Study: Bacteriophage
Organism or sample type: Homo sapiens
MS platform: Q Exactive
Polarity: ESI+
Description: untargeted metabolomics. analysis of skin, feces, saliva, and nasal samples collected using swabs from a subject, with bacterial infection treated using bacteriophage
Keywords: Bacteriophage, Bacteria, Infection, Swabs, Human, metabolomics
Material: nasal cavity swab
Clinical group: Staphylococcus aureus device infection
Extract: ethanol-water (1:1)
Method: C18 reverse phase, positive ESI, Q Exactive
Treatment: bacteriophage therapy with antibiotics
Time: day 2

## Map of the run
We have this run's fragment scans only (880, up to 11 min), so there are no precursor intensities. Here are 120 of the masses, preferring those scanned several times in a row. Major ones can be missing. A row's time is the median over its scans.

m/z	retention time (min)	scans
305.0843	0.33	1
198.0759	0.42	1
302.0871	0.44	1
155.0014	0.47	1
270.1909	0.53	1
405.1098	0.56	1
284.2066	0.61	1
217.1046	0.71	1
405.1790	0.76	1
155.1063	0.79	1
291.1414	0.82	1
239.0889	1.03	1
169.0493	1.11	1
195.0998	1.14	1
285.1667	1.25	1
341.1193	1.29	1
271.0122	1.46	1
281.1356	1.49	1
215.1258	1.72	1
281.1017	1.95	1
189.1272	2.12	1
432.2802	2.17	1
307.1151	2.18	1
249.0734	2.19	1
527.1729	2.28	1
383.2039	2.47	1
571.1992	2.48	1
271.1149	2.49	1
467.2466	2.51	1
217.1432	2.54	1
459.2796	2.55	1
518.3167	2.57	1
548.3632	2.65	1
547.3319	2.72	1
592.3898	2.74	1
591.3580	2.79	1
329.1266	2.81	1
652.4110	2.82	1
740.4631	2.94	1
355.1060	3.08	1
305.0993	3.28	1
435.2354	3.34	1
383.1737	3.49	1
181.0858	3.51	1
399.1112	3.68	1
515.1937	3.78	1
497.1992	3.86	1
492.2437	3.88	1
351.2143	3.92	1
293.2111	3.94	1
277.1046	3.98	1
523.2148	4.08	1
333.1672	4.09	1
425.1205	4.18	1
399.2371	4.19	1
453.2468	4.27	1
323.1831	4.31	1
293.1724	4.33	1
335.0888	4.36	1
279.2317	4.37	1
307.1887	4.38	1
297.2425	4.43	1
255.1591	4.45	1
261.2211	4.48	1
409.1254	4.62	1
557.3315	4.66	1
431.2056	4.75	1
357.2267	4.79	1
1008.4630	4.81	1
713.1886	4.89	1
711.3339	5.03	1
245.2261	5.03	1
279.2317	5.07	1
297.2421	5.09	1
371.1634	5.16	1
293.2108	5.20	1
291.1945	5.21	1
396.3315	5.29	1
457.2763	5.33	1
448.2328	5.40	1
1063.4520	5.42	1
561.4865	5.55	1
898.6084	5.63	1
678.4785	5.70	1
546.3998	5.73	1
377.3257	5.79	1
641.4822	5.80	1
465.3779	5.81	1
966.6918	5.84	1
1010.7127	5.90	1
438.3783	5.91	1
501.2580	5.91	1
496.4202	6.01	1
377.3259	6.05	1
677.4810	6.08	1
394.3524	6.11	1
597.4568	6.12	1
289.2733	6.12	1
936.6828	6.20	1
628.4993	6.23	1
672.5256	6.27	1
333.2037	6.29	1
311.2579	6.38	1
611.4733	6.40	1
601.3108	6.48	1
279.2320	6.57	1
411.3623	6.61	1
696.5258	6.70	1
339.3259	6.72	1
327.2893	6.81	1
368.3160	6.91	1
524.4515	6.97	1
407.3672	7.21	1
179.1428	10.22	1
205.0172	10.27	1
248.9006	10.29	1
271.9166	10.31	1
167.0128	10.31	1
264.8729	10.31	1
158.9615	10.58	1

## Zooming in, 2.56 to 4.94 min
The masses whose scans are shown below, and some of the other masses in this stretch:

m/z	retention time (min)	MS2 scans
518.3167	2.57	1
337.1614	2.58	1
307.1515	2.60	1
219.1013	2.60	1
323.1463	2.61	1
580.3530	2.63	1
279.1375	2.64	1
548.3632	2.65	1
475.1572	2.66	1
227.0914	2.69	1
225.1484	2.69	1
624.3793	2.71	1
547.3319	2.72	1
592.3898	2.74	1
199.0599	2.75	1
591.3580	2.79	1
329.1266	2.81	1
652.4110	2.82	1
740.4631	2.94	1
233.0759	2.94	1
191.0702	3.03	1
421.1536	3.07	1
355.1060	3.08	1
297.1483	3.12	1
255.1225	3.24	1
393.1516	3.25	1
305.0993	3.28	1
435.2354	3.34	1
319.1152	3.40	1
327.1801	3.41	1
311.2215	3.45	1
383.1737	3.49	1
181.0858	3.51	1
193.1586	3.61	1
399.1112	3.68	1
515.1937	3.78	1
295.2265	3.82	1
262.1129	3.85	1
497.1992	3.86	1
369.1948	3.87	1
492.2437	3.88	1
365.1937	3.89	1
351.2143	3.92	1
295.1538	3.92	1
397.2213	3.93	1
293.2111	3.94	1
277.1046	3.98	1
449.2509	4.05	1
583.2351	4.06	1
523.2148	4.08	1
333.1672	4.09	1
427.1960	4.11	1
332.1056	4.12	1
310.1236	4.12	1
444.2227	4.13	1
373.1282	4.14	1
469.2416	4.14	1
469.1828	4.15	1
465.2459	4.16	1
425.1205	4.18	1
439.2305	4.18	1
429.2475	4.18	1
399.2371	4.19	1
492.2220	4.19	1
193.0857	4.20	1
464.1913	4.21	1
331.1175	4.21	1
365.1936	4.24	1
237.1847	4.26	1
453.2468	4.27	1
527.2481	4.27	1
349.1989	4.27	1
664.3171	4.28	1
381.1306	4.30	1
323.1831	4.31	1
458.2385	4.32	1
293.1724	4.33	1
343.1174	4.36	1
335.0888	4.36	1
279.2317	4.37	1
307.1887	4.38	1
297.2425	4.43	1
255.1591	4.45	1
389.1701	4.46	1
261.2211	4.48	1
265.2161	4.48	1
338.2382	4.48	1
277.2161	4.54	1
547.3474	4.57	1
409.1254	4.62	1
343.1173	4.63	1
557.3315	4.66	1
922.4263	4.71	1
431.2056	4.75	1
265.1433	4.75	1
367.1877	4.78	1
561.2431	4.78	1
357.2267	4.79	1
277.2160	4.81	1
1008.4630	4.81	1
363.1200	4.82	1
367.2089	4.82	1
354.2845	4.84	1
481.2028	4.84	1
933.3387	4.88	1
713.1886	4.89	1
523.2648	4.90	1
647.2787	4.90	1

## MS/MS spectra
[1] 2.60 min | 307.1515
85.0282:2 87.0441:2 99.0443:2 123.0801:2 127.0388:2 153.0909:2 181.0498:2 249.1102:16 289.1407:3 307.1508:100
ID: Ion C15H24NaO5+, likely [M+Na]+ of C15H24O5; structure open. Estimated probability 0.95.
Assigned peaks: 85.0282 C4H5O2+; 87.0441 C4H7O2+; 99.0443 C5H7O2+; 123.0801 C8H11O+; 127.0388 C6H7O3+; 153.0909 C9H13O2+; 181.0498 C9H9O4+; 249.1102 C12H18NaO4+ (loss of C3H6O); 289.1407 C15H22NaO4+ (loss of H2O); 307.1508 precursor

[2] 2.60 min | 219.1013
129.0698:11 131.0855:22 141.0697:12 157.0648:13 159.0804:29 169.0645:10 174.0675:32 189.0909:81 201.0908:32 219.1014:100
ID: Composition C13H15O3+; not identified further. Estimated probability 1.00.
Assigned peaks: 129.0698 C10H9+ (loss of C3H6O3); 131.0855 C10H11+ (loss of C3H4O3); 141.0697 C11H9+ (loss of C2H6O3); 157.0648 C11H9O+ (loss of C2H6O2); 159.0804 C11H11O+ (loss of C2H4O2); 169.0645 C12H9O+; 174.0675 C11H10O2+•; 189.0909 C12H13O2+ (loss of CH2O); 201.0908 C13H13O2+ (loss of H2O); 219.1014 precursor

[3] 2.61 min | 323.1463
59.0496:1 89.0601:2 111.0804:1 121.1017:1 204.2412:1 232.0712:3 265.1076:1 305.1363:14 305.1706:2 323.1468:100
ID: Ion C15H24NaO6+, likely [M+Na]+ of C15H24O6; structure open. Estimated probability 0.93.
Assigned peaks: 59.0496 C3H7O+; 89.0601 C4H9O2+; 111.0804 C7H11O+; 121.1017 C9H13+; 305.1363 C15H22NaO5+ (loss of H2O); 323.1468 precursor

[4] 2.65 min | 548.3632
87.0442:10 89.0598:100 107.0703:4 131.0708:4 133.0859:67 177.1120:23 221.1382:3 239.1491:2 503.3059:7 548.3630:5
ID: Ion C24H54NO12+, likely [M+NH4]+ of C24H50O12; structure open. Estimated probability 0.95. Class: Organooxygen compounds.
Assigned peaks: 87.0442 C4H7O2+; 89.0598 C4H9O2+; 107.0703 C4H11O3+; 131.0708 C6H11O3+; 133.0859 C6H13O3+; 177.1120 C8H17O4+; 503.3059 C22H47O12+ (loss of C2H7N); 548.3630 precursor
Possible structures for C24H50O12 [M+NH4]+ (probability): 0.13 CCOCCOCCOCCOCCOCCOCCOCCOCCOCCOCCOCCO (in silico); 0.87 other

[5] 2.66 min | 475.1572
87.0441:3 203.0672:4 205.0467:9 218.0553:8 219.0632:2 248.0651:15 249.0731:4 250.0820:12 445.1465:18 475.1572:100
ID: Ion C22H28NaO10+, likely [M+Na]+ of C22H28O10; structure open. Estimated probability 0.98.
Assigned peaks: 87.0441 C4H7O2+; 203.0672 C10H12NaO3+; 205.0467 C9H10NaO4+; 218.0553 C10H11NaO4+•; 219.0632 C10H12NaO4+; 248.0651 C11H13NaO5+•; 249.0731 C11H14NaO5+; 250.0820 C11H15NaO5+•; 445.1465 C21H26NaO9+ (loss of CH2O); 475.1572 precursor
Possible structures for C22H28O10 [M+Na]+ (probability): 0.11 COc1cc(C(O)C(CO)Oc2c(OC)cc(C(=O)CCO)cc2OC)cc(OC)c1O (in silico); 0.03 COc1cc(C(O)C(CO)Oc2c(OC)cc(C3OC3CO)cc2OC)cc(OC)c1O (in silico); 0.86 other

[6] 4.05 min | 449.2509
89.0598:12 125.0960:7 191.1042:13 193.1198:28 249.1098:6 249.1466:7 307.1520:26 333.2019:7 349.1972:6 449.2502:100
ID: Tentative composition C23H38NaO7+. A better scan would help confirm this. Estimated probability 0.72.
Assigned peaks: 89.0598 C4H9O2+; 125.0960 C8H13O+; 191.1042 C10H16NaO2+; 193.1198 C10H18NaO2+; 249.1098 C12H18NaO4+; 249.1466 C13H22NaO3+; 307.1520 C15H24NaO5+; 449.2502 precursor
Possible structures for C23H38O7 [M+Na]+ (probability): 0.16 2-glyceryl-prostaglandin H2, CCCCCC(O)C=CC1C2CC(OO2)C1CC=CCCCC(=O)OC(CO)CO; 0.10 CCCCCC(O)C=CC1OC2CC(O2)C1CC=CCCCC(=O)OC(CO)CO; 0.03 C=CC1OC(C)(C)OC1C1CC(O)C2(O)CCC(C(OCOC)C(=O)C1C)C2(C)C; 0.71 other

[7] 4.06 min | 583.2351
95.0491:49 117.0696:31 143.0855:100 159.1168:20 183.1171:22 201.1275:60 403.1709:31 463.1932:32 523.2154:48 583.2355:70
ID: Tentative composition C26H40NaO13+. Estimated probability 0.74.
Assigned peaks: 95.0491 C6H7O+; 117.0696 C9H9+; 143.0855 C11H11+; 159.1168 C12H15+; 183.1171 C14H15+; 201.1275 C14H17O+; 463.1932 C22H32NaO9+; 523.2154 C24H36NaO11+ (loss of C2H4O2); 583.2355 precursor

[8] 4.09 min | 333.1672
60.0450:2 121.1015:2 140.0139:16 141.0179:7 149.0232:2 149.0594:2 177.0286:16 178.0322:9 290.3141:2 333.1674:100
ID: Tentative composition C17H26NaO5+. A better scan would help confirm this.

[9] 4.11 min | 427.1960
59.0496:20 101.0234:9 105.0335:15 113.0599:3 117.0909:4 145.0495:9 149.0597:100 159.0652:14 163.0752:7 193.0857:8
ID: Tentative composition C21H31O9+. This ion alone may not settle the call. Estimated probability 0.67.
Assigned peaks: 59.0496 C3H7O+; 101.0234 C4H5O3+; 105.0335 C7H5O+; 117.0909 C6H13O2+; 145.0495 C6H9O4+; 149.0597 C9H9O2+; 159.0652 C7H11O4+; 163.0752 C10H11O2+; 193.0857 C11H13O3+

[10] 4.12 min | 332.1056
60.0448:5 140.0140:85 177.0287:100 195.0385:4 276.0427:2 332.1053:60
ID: Tentative composition C12H24NNaO4PS+. Estimated probability 0.52.
Assigned peaks: 60.0448 C2H6NO+; 177.0287 C4H11NaO4P+; 332.1053 precursor

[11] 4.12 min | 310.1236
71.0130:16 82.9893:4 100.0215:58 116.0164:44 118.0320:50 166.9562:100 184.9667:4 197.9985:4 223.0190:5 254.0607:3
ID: Tentative composition C12H25NO4PS+. Estimated probability 0.67.
Assigned peaks: 82.9893 H4O3P+; 100.0215 C4H6NS+; 116.0164 C4H6NOS+; 118.0320 C4H8NOS+; 166.9562 C3H4O4PS+; 197.9985 C4H9NO4PS+; 223.0190 C7H12O4PS+ (loss of C5H13N)
Possible structures for C12H24NO4PS [M+H]+ (probability): 0.13 CCCCOP(=O)(OCCCC)SC=CC(=O)NC (in silico); 0.87 other

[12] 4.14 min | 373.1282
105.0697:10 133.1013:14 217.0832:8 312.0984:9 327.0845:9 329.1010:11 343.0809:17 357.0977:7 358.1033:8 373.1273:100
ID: Ion C20H21O7+, likely [M+H]+ of C20H20O7; structure open. Estimated probability 1.00. Class: Flavonoids.
Assigned peaks: 105.0697 C8H9+; 133.1013 C10H13+; 312.0984 C18H16O5+•; 329.1010 C18H17O6+ (loss of C2H4O); 343.0809 C18H15O7+ (loss of C2H6); 357.0977 C19H17O7+ (loss of CH4); 373.1273 precursor

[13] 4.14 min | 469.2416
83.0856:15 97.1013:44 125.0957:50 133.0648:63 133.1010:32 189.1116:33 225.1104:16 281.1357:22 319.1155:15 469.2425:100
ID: Low-mass fragments fit 133.1010 C10H13+, 125.0957 C8H13O+, 97.1013 C7H13+, 83.0856 C6H11+.

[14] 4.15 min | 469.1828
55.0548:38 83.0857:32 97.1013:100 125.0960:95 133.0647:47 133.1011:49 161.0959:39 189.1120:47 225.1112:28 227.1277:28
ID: Low-mass fragments fit 133.1011 C10H13+, 125.0960 C8H13O+, 97.1013 C7H13+, 83.0857 C6H11+, 55.0548 C4H7+. Formula candidates: C24H30NaO8+, score 0.31.

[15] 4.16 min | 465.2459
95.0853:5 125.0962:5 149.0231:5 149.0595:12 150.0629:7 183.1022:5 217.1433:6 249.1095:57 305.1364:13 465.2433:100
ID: Tentative composition C23H38NaO8+. A better scan would help confirm this. Estimated probability 0.70.
Assigned peaks: 95.0853 C7H11+; 125.0962 C8H13O+; 149.0231 C8H5O3+; 149.0595 C9H9O2+; 183.1022 C10H15O3+; 217.1433 C11H21O4+; 249.1095 C12H18NaO4+; 305.1364 C15H22NaO5+; 465.2433 precursor

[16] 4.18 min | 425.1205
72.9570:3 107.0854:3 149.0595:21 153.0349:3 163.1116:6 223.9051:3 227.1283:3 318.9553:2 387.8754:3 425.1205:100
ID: Tentative composition C21H22NaO8+. Estimated probability 0.79.
Assigned peaks: 107.0854 C8H11+; 149.0595 C9H9O2+; 163.1116 C11H15O+; 425.1205 precursor

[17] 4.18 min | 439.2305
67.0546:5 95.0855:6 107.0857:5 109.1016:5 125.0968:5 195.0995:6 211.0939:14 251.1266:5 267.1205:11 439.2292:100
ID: Tentative composition C21H36NaO8+. A better scan would help confirm this. Estimated probability 0.71.
Assigned peaks: 67.0546 C5H7+; 95.0855 C7H11+; 107.0857 C8H11+; 109.1016 C8H13+; 125.0968 C8H13O+; 195.0995 C9H16NaO3+; 211.0939 C9H16NaO4+; 267.1205 C12H20NaO5+; 439.2292 precursor

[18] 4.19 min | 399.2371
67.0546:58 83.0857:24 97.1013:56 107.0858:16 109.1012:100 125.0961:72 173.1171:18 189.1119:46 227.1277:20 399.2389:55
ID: Ion C21H35O7+, likely [M+H]+ of C21H34O7; structure open. Estimated probability 0.73.
Assigned peaks: 67.0546 C5H7+; 83.0857 C6H11+; 97.1013 C7H13+; 107.0858 C8H11+; 109.1012 C8H13+; 125.0961 C8H13O+; 173.1171 C9H17O3+; 189.1119 C9H17O4+; 227.1277 C12H19O4+; 399.2389 precursor

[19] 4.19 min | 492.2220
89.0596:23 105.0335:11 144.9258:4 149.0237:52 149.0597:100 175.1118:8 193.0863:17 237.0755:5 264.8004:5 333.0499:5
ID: Ion C25H34NO9+, likely [M+NH4]+ of C25H30O9; structure open. Estimated probability 0.78.
Assigned peaks: 89.0596 C4H9O2+; 105.0335 C7H5O+; 149.0237 C8H5O3+; 149.0597 C9H9O2+; 175.1118 C12H15O+; 193.0863 C11H13O3+; 237.0755 C12H13O5+

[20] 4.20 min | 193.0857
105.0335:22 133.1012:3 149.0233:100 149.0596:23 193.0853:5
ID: Composition C11H13O3+; not identified further. Estimated probability 1.00.
Assigned peaks: 105.0335 C7H5O+ (loss of C4H8O2); 149.0233 C8H5O3+ (loss of C3H8); 149.0596 C9H9O2+ (loss of C2H4O); 193.0853 precursor

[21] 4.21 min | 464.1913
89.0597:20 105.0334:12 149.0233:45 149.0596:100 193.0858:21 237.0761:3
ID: Ion C23H30NO9+, likely [M+NH4]+ of C23H26O9; structure open. Estimated probability 0.99. Class: Benzene and substituted derivatives.
Assigned peaks: 89.0597 C4H9O2+; 105.0334 C7H5O+; 149.0233 C8H5O3+; 149.0596 C9H9O2+; 193.0858 C11H13O3+
Possible structures for C23H26O9 [M+NH4]+ (probability): 0.23 O=C(OCCOCCOC(=O)c1ccccc1C(=O)OCCOCCO)c1ccccc1 (in silico); 0.77 other

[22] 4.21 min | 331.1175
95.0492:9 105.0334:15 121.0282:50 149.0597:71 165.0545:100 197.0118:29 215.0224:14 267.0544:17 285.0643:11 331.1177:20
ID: Ion C18H19O6+, likely [M+H]+ of C18H18O6; structure open. Estimated probability 0.70.
Assigned peaks: 95.0492 C6H7O+; 105.0334 C7H5O+; 121.0282 C7H5O2+; 149.0597 C9H9O2+; 165.0545 C9H9O3+; 331.1177 precursor
Possible structures for C18H18O6 [M+H]+ (probability): 0.09 O=C(OCCOCCOC(=O)c1ccc(O)cc1)c1ccccc1 (in silico); 0.08 O=C(OCCOCCOC(=O)c1ccccc1O)c1ccccc1 (in silico); 0.83 other

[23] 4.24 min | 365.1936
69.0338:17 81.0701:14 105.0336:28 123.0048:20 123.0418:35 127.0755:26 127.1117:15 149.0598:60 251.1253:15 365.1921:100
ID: Tentative composition C18H30NaO6+. This ion alone may not settle the call. Estimated probability 0.52.
Assigned peaks: 69.0338 C4H5O+; 81.0701 C6H9+; 105.0336 C7H5O+; 123.0048 C4H4NaO3+; 123.0418 C5H8NaO2+; 127.0755 C7H11O2+; 127.1117 C8H15O+; 149.0598 C9H9O2+; 251.1253 C12H20NaO4+; 365.1921 precursor

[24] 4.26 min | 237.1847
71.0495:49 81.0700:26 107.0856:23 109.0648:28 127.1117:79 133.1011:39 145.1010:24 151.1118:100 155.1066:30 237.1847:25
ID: Composition C15H25O2+; not identified further. Estimated probability 1.00.
Assigned peaks: 71.0495 C4H7O+; 81.0700 C6H9+; 107.0856 C8H11+; 109.0648 C7H9O+; 127.1117 C8H15O+; 133.1011 C10H13+; 151.1118 C10H15O+ (loss of C5H10O); 155.1066 C9H15O2+ (loss of C6H10); 237.1847 precursor

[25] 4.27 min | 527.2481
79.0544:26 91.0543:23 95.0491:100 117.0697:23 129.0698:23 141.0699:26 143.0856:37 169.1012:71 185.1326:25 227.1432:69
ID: Ion C26H39O11+, likely [M+H]+ of C26H38O11; structure open. Estimated probability 0.89.
Assigned peaks: 79.0544 C6H7+; 91.0543 C7H7+; 95.0491 C6H7O+; 117.0697 C9H9+; 129.0698 C10H9+; 141.0699 C11H9+; 143.0856 C11H11+; 169.1012 C13H13+; 185.1326 C14H17+; 227.1432 C16H19O+

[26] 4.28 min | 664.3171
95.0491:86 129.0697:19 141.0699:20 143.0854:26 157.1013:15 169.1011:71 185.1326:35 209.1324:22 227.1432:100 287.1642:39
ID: Ion C30H50NO15+, likely [M+NH4]+ of C30H46O15; structure open. Estimated probability 0.92.
Assigned peaks: 95.0491 C6H7O+; 129.0697 C10H9+; 141.0699 C11H9+; 143.0854 C11H11+; 157.1013 C12H13+; 169.1011 C13H13+; 185.1326 C14H17+; 209.1324 C16H17+; 227.1432 C16H19O+; 287.1642 C18H23O3+

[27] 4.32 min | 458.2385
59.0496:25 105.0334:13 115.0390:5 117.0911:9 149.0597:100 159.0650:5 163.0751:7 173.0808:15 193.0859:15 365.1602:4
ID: Ion C22H36NO9+, likely [M+NH4]+ of C22H32O9; structure open. Estimated probability 0.95. Class: Benzene and substituted derivatives.
Assigned peaks: 59.0496 C3H7O+; 105.0334 C7H5O+; 115.0390 C5H7O3+; 117.0911 C6H13O2+; 149.0597 C9H9O2+; 159.0650 C7H11O4+; 163.0751 C10H11O2+; 173.0808 C8H13O4+; 193.0859 C11H13O3+; 365.1602 C19H25O7+

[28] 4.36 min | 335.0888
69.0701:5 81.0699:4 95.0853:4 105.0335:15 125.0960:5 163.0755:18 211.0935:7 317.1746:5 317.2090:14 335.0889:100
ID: Composition C18H16NaO5+; not identified further. This ion alone may not settle the call. Estimated probability 0.97.
Assigned peaks: 69.0701 C5H9+; 81.0699 C6H9+; 95.0853 C7H11+; 105.0335 C7H5O+; 163.0755 C10H11O2+; 335.0889 precursor

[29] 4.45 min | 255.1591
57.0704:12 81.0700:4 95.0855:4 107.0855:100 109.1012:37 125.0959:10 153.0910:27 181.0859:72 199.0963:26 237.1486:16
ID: Composition C14H23O4+; not identified further. Estimated probability 1.00.
Assigned peaks: 57.0704 C4H9+; 95.0855 C7H11+; 107.0855 C8H11+; 109.1012 C8H13+; 125.0959 C8H13O+; 153.0910 C9H13O2+; 181.0859 C10H13O3+ (loss of C4H10O); 199.0963 C10H15O4+ (loss of C4H8); 237.1486 C14H21O3+ (loss of H2O)

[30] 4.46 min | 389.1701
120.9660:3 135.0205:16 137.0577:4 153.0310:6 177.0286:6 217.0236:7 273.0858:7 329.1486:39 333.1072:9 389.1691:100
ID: Ion C16H31NaO7P+, likely [M+Na]+ of C16H31O7P; structure open. Estimated probability 0.91.
Assigned peaks: 137.0577 C6H10NaO2+; 177.0286 C4H11NaO4P+; 217.0236 C6H11NaO5P+; 273.0858 C10H19NaO5P+; 329.1486 C14H27NaO5P+ (loss of C2H4O2); 333.1072 C12H23NaO7P+ (loss of C4H8); 389.1691 precursor

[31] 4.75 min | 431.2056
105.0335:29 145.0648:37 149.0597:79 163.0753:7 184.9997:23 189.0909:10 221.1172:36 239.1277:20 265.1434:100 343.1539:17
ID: Tentative composition C24H31O7+. This ion alone may not settle the call. Estimated probability 0.61.
Assigned peaks: 105.0335 C7H5O+; 145.0648 C10H9O+; 149.0597 C9H9O2+; 163.0753 C10H11O2+; 189.0909 C12H13O2+; 221.1172 C13H17O3+; 239.1277 C13H19O4+; 265.1434 C15H21O4+; 343.1539 C20H23O5+ (loss of C4H8O2)

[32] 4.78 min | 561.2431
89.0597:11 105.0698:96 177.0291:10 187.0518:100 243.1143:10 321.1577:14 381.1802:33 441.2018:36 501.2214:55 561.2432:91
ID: Mass differences fit C2H4O2 to 501.2214, C6H12O6 to 381.1802. Low-mass fragments fit 105.0698 C8H9+, 89.0597 C4H9O2+.

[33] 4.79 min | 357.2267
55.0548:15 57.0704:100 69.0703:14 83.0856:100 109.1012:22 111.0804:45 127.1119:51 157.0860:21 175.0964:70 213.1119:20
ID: Tentative composition C19H33O6+. Estimated probability 0.69.
Assigned peaks: 55.0548 C4H7+; 57.0704 C4H9+; 69.0703 C5H9+; 83.0856 C6H11+; 109.1012 C8H13+; 111.0804 C7H11O+; 127.1119 C8H15O+; 157.0860 C8H13O3+; 175.0964 C8H15O4+; 213.1119 C11H17O4+

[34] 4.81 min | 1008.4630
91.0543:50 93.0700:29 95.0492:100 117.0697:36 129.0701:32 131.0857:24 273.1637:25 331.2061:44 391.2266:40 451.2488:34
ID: Low-mass fragments fit 131.0857 C10H11+, 129.0701 C10H9+, 117.0697 C9H9+, 95.0492 C6H7O+, 93.0700 C7H9+, 91.0543 C7H7+.

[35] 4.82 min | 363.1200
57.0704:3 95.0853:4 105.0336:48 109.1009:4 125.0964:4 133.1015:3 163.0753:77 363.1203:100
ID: Tentative composition C20H20NaO5+. This ion alone may not settle the call. Estimated probability 0.82.
Assigned peaks: 57.0704 C4H9+; 95.0853 C7H11+; 105.0336 C7H5O+; 109.1009 C8H13+; 125.0964 C8H13O+; 133.1015 C10H13+; 163.0753 C10H11O2+; 363.1203 precursor

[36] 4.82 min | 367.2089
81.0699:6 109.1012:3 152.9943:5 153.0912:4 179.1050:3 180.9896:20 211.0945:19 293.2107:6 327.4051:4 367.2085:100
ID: Ion C18H32NaO6+, likely [M+Na]+ of C18H32O6; structure open. Estimated probability 0.88.
Assigned peaks: 81.0699 C6H9+; 109.1012 C8H13+; 153.0912 C9H13O2+; 179.1050 C9H16NaO2+; 211.0945 C9H16NaO4+; 293.2107 C18H29O3+; 367.2085 precursor

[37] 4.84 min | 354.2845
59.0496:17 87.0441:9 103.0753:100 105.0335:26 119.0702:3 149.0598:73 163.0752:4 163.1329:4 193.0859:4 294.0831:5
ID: Tentative composition C17H40NO6+. Estimated probability 0.64.
Assigned peaks: 59.0496 C3H7O+; 87.0441 C4H7O2+; 103.0753 C5H11O2+; 105.0335 C7H5O+
Possible structures for C17H36O6 [M+NH4]+ (probability): 0.34 CCCCOCCOCCOCOCCOCCOCCCC; 0.66 other

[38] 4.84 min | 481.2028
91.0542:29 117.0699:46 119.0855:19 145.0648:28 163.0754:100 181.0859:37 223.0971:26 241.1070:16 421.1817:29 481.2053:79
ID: Mass differences fit C2H4O2 to 421.1817. Formula candidates: C19H33N2O12+, score 0.81. If right, neutral C19H32N2O12, [M+H]+. Under C19H33N2O12+: peaks explained: 421.1817 C17H29N2O10+, 241.1070 C12H17O5+, 223.0971 C12H15O4+, 181.0859 C10H13O3+, 163.0754 C10H11O2+, 145.0648 C10H9O+, 119.0855 C9H11+, 117.0699 C9H9+, 91.0542 C7H7+.

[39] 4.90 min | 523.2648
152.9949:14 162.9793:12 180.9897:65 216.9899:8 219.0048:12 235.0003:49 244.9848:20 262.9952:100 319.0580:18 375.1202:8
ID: Tentative composition C24H44O10P+. Estimated probability 0.57.
Assigned peaks: 152.9949 C3H6O5P+; 162.9793 C4H4O5P+; 180.9897 C4H6O6P+; 216.9899 C7H6O6P+; 219.0048 C7H8O6P+; 235.0003 C7H8O7P+; 244.9848 C8H6O7P+; 262.9952 C8H8O8P+
Possible structures for C24H43O10P [M+H]+ (probability): 0.22 CCCCOC(=O)CC(C(=O)OCCCC)P(=O)(O)C(CC(=O)OCCCC)C(=O)OCCCC (in silico); 0.78 other

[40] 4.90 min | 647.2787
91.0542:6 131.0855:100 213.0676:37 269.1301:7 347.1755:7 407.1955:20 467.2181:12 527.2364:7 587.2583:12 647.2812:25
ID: Mass differences fit C2H4O2 to 587.2583. Low-mass fragments fit 131.0855 C10H11+, 91.0542 C7H7+.

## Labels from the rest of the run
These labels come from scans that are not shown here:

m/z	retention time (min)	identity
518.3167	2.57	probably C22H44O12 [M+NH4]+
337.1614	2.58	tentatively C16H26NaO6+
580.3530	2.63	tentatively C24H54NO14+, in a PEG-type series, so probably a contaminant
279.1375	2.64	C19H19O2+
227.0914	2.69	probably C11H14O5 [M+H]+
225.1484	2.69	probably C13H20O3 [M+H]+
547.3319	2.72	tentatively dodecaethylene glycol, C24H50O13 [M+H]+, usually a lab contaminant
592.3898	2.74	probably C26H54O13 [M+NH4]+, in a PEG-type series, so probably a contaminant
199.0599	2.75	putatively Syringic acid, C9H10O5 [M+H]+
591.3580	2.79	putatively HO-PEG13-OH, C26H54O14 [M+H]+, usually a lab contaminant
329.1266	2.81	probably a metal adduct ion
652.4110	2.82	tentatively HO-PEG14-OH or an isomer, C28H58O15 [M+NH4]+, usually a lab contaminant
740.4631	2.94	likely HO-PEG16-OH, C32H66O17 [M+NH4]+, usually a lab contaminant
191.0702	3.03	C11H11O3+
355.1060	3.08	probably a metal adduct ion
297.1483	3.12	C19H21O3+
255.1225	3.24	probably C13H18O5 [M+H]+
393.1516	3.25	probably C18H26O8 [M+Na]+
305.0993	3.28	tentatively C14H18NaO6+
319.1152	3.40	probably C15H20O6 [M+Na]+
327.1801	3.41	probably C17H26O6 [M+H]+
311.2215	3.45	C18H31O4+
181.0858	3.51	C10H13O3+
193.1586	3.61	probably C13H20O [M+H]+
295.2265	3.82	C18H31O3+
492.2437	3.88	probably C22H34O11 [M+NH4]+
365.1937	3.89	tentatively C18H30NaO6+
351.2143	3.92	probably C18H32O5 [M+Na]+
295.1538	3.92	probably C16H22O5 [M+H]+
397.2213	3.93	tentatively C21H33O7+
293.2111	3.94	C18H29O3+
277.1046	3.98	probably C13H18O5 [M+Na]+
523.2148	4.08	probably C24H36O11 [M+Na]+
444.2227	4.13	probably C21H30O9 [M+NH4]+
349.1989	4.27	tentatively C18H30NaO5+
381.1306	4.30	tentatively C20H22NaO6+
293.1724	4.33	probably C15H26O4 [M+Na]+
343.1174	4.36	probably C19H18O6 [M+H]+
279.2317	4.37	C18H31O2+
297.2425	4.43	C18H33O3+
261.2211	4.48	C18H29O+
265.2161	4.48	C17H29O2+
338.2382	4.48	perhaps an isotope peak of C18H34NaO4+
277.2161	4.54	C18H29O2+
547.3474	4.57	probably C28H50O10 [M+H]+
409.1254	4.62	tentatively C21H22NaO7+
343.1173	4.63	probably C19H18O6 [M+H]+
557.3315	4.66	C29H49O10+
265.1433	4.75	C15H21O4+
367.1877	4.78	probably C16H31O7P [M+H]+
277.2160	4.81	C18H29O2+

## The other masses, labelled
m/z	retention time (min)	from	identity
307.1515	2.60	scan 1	probably C15H24O5 [M+Na]+
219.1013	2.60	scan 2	C13H15O3+
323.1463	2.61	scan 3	probably C15H24O6 [M+Na]+
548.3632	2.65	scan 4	probably C24H50O12 [M+NH4]+, in a PEG-type series, so probably a contaminant
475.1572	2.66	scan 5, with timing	probably [2M+Na]+ of the molecule that gives 227.0914 (C11H14O5)
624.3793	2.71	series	probably a PEG-type polymer or detergent, in a series with steps of C2H4O
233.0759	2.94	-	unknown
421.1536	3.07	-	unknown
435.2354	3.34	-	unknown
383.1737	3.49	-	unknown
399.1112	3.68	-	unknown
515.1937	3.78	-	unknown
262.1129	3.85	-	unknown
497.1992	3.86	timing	probably [M+Na]+ of the molecule that gives 492.2437 (C22H34O11)
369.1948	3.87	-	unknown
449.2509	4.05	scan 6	tentatively C23H38NaO7+
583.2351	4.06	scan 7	tentatively C26H40NaO13+
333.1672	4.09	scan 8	tentatively C17H26NaO5+
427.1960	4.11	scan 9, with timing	probably [M+H]+ of the molecule that gives 444.2227 (C21H30O9)
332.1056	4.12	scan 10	tentatively C12H24NNaO4PS+
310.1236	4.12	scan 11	tentatively C12H25NO4PS+
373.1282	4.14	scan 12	probably C20H20O7 [M+H]+
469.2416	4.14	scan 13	unknown
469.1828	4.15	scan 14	unknown
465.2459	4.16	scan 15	tentatively C23H38NaO8+
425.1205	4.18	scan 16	tentatively C21H22NaO8+
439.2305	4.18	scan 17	tentatively C21H36NaO8+
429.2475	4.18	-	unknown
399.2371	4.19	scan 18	probably C21H34O7 [M+H]+
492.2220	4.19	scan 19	probably C25H30O9 [M+NH4]+
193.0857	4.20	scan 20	C11H13O3+
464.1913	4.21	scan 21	probably C23H26O9 [M+NH4]+
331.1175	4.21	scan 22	probably C18H18O6 [M+H]+
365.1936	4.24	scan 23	tentatively C18H30NaO6+
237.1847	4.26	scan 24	C15H25O2+
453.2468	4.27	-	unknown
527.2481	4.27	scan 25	probably C26H38O11 [M+H]+
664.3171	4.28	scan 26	probably C30H46O15 [M+NH4]+
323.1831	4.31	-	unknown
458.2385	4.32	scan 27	probably C22H32O9 [M+NH4]+
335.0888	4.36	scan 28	probably C18H16NaO5+
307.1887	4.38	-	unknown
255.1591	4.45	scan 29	C14H23O4+
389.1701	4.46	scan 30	probably C16H31O7P [M+Na]+
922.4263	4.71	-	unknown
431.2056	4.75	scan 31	tentatively C24H31O7+
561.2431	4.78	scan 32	unknown
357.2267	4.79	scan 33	tentatively C19H33O6+
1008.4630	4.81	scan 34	unknown
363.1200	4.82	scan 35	tentatively C20H20NaO5+
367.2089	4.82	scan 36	probably C18H32O6 [M+Na]+
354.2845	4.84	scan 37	tentatively C17H40NO6+
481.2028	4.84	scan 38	unknown
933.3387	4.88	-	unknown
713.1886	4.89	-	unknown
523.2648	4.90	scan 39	tentatively C24H44O10P+
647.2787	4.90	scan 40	unknown

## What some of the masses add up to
- At 2.69 min, 2 masses probably come from one molecule, C11H14O5: 227.0914 [M+H]+ and 475.1572 [2M+Na]+.
- At 3.88 min, 2 masses probably come from one molecule, C22H34O11: 492.2437 [M+NH4]+ and 497.1992 [M+Na]+.
- At 4.13 min, 2 masses probably come from one molecule, C21H30O9: 444.2227 [M+NH4]+ and 427.1960 [M+H]+.